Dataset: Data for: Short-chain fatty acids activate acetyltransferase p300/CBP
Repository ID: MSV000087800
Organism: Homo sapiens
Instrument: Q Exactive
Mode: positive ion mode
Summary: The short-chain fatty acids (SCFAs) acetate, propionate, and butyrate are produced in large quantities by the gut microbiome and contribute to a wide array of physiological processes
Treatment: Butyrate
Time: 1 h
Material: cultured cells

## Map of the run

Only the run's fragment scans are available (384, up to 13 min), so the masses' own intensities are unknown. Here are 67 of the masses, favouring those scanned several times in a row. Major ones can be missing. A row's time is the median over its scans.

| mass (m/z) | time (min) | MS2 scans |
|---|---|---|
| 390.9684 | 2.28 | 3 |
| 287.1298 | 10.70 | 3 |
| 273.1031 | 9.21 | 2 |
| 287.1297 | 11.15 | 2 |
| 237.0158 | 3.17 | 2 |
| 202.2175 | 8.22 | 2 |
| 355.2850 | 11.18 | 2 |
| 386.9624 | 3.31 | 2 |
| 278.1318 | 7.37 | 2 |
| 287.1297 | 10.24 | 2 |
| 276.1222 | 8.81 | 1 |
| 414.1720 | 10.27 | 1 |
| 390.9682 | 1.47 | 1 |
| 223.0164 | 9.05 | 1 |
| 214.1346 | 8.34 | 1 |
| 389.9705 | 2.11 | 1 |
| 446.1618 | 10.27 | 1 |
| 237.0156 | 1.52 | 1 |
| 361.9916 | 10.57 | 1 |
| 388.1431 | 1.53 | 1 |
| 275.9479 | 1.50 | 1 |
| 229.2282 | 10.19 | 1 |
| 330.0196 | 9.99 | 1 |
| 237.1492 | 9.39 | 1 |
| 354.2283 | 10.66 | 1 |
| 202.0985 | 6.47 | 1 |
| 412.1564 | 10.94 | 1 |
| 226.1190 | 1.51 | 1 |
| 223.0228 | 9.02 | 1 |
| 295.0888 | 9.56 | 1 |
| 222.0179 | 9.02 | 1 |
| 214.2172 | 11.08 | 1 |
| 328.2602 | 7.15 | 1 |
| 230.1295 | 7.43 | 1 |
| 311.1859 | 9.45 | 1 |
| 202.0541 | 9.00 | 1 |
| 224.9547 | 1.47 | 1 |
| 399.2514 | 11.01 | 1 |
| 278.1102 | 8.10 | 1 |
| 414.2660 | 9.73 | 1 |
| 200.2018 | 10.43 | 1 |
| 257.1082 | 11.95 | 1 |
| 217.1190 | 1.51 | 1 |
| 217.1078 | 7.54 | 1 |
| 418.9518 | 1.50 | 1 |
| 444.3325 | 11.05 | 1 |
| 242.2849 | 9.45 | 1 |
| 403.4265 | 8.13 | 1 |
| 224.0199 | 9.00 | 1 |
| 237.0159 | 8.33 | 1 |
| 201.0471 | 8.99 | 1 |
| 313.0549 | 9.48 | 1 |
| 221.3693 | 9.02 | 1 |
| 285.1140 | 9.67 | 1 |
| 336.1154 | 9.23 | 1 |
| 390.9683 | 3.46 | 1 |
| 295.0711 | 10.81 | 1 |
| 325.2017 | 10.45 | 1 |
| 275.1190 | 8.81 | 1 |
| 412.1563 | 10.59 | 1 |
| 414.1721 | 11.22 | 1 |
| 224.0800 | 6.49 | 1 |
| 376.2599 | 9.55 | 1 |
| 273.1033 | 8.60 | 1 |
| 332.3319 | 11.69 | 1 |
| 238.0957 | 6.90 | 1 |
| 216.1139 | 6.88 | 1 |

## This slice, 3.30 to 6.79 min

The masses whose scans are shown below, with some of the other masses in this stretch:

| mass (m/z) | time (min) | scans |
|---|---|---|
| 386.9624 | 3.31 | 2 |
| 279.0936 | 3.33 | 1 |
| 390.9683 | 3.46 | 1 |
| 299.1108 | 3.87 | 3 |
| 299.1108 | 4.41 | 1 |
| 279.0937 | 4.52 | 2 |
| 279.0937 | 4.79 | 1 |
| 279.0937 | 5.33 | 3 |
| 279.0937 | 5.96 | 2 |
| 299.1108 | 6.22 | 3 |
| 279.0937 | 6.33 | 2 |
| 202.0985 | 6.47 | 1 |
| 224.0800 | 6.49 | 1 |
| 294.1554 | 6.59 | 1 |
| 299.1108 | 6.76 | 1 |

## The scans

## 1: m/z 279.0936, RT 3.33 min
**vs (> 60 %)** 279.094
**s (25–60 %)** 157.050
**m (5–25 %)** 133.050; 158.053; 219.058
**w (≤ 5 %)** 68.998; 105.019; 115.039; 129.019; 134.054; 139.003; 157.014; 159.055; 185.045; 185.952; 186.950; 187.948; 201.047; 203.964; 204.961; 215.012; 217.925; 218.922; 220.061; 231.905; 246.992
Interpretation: Best ion formula, uncertain: C18H16OP+.

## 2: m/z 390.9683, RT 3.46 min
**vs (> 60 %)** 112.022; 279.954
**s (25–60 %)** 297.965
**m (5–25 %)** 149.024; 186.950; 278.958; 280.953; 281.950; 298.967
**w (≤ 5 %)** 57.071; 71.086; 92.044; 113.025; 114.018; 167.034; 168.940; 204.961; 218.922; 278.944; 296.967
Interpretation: Likely inorganic or metal-containing ion. (p = 0.80)

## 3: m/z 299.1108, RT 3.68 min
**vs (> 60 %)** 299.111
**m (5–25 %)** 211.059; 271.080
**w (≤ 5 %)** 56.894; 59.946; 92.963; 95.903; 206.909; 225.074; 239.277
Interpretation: [M+Na]+ of C12H20O7, probably Triethyl citrate, CCOC(=O)CC(O)(CC(=O)OCC)C(=O)OCC. (p = 0.90). Class: Carboxylic acids and derivatives.
Annotated peaks:
m/z 299.111 C12H20NaO7+ precursor
m/z 271.080 C10H16NaO7+ loss of C2H4
m/z 225.074 C9H14NaO5+ loss of C3H6O2
m/z 211.059 C8H12NaO5+ loss of C4H8O2
Structure candidates for C12H20O7 [M+Na]+, most likely first:
Triethyl citrate, CCOC(=O)CC(O)(CC(=O)OCC)C(=O)OCC 0.90
other 0.10

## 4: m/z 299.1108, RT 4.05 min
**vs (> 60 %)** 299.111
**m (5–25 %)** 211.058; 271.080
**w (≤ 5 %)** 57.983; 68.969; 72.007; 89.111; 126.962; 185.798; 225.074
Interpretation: [M+Na]+ of C12H20O7, probably Triethyl citrate, CCOC(=O)CC(O)(CC(=O)OCC)C(=O)OCC. (p = 0.89). Class: Carboxylic acids and derivatives.
Annotated peaks:
m/z 299.111 C12H20NaO7+ precursor
m/z 271.080 C10H16NaO7+ loss of C2H4
m/z 225.074 C9H14NaO5+ loss of C3H6O2
m/z 211.058 C8H12NaO5+ loss of C4H8O2
Structure candidates for C12H20O7 [M+Na]+, most likely first:
Triethyl citrate, CCOC(=O)CC(O)(CC(=O)OCC)C(=O)OCC 0.89
other 0.11

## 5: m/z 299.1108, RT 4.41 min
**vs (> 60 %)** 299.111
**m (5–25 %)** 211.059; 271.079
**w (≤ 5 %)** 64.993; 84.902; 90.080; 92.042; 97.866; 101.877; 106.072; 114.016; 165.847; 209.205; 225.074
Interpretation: Tentatively Triethyl citrate, CCOC(=O)CC(O)(CC(=O)OCC)C(=O)OCC (C12H20O7, [M+Na]+). (p = 0.59). Class: Carboxylic acids and derivatives. This scan alone may not settle the call.
Annotated peaks:
m/z 299.111 C12H20NaO7+ precursor
m/z 271.079 C10H16NaO7+ loss of C2H4
m/z 225.074 C9H14NaO5+ loss of C3H6O2
m/z 211.059 C8H12NaO5+ loss of C4H8O2
Structure candidates for C12H20O7 [M+Na]+, most likely first:
Triethyl citrate, CCOC(=O)CC(O)(CC(=O)OCC)C(=O)OCC 0.59
other 0.41

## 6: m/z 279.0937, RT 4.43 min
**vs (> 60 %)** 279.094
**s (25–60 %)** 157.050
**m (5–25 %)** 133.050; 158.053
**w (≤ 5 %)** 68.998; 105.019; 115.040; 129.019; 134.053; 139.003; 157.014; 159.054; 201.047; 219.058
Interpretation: Best ion formula, uncertain: C18H16OP+.

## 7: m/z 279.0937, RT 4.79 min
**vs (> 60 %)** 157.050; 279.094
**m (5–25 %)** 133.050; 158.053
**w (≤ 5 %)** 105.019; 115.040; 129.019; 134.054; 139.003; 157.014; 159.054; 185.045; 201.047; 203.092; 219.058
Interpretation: Best ion formula, uncertain: C18H16OP+.

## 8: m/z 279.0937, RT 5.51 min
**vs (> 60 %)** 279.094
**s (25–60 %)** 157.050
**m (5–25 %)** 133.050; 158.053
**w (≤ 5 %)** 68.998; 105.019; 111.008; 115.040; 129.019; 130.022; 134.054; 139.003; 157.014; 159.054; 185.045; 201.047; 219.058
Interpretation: Best ion formula, uncertain: C18H16OP+.

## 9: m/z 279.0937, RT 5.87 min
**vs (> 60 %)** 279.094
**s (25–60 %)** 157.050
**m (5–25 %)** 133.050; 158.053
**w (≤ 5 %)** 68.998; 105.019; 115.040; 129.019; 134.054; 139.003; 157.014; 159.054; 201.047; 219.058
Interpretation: Best ion formula, uncertain: C18H16OP+.

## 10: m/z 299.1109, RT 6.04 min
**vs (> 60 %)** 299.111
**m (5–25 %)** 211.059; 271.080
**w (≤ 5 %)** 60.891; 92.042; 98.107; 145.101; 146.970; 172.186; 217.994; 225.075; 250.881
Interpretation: [M+Na]+ of C12H20O7, probably Triethyl citrate, CCOC(=O)CC(O)(CC(=O)OCC)C(=O)OCC. (p = 0.88). Class: Carboxylic acids and derivatives.
Annotated peaks:
m/z 299.111 C12H20NaO7+ precursor
m/z 271.080 C10H16NaO7+ loss of C2H4
m/z 225.075 C9H14NaO5+ loss of C3H6O2
m/z 211.059 C8H12NaO5+ loss of C4H8O2
m/z 145.101 C11H13+
Structure candidates for C12H20O7 [M+Na]+, most likely first:
Triethyl citrate, CCOC(=O)CC(O)(CC(=O)OCC)C(=O)OCC 0.88
other 0.12

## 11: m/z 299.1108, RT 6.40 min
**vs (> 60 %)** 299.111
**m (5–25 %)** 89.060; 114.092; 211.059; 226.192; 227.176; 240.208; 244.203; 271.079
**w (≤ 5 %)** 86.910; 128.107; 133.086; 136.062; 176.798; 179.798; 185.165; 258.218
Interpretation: Ion formula C12H20NaO7+; adduct and structure open. This scan alone may not settle the call.

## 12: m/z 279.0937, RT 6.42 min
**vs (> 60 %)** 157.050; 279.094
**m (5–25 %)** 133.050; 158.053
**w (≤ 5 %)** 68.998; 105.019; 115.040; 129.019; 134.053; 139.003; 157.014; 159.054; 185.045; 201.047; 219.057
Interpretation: Best ion formula, uncertain: C18H16OP+.

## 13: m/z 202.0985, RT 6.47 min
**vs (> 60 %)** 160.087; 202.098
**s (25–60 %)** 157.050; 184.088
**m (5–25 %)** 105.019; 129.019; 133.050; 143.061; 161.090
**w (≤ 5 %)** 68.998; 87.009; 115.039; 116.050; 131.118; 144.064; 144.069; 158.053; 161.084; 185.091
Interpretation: Mass differences fit H2O to 184.088, C2H2O to 160.087. Low-mass fragments fit 160.087 C9H10N3+, 143.061 C9H7N2+.

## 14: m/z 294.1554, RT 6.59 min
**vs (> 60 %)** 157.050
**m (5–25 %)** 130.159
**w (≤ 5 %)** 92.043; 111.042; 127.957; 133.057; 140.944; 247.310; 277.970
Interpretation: Tentatively Triethyl citrate, CCOC(=O)CC(O)(CC(=O)OCC)C(=O)OCC (C12H20O7, [M+NH4]+). (p = 0.53).
Structure candidates for C12H20O7 [M+NH4]+, most likely first:
Triethyl citrate, CCOC(=O)CC(O)(CC(=O)OCC)C(=O)OCC 0.53
other 0.47

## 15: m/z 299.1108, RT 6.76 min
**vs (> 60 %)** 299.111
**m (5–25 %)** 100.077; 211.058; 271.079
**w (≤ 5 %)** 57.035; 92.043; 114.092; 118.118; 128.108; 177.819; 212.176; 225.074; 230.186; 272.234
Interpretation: Tentatively Triethyl citrate, CCOC(=O)CC(O)(CC(=O)OCC)C(=O)OCC (C12H20O7, [M+Na]+).

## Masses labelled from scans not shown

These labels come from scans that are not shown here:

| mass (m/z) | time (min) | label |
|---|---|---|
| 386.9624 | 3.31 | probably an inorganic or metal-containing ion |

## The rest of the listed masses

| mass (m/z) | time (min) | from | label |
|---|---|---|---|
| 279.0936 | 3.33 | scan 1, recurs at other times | tentatively C18H16OP+ (perhaps background, or a peak's tail) |
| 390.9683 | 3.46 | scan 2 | probably an inorganic or metal-containing ion |
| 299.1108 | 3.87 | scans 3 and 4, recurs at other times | likely Triethyl citrate, C12H20O7 [M+Na]+, usually a lab contaminant (perhaps background, or a peak's tail) |
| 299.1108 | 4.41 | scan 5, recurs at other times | tentatively Triethyl citrate, C12H20O7 [M+Na]+, usually a lab contaminant (perhaps background, or a peak's tail) |
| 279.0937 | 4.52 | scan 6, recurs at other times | tentatively C18H16OP+ (perhaps background, or a peak's tail) |
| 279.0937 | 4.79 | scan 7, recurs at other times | tentatively C18H16OP+ (perhaps background, or a peak's tail) |
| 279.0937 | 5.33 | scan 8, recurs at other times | tentatively C18H16OP+ (perhaps background, or a peak's tail) |
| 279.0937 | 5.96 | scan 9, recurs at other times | tentatively C18H16OP+ (perhaps background, or a peak's tail) |
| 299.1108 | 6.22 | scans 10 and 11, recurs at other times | likely Triethyl citrate, C12H20O7 [M+Na]+, usually a lab contaminant (perhaps background, or a peak's tail) |
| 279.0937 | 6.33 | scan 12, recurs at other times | tentatively C18H16OP+ (perhaps background, or a peak's tail) |
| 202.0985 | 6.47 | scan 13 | not assigned |
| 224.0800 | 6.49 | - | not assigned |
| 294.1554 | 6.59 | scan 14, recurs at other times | tentatively Triethyl citrate, C12H20O7 [M+NH4]+, usually a lab contaminant (perhaps background, or a peak's tail) |
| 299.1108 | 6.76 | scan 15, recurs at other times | tentatively Triethyl citrate, C12H20O7 [M+Na]+, usually a lab contaminant (perhaps background, or a peak's tail) |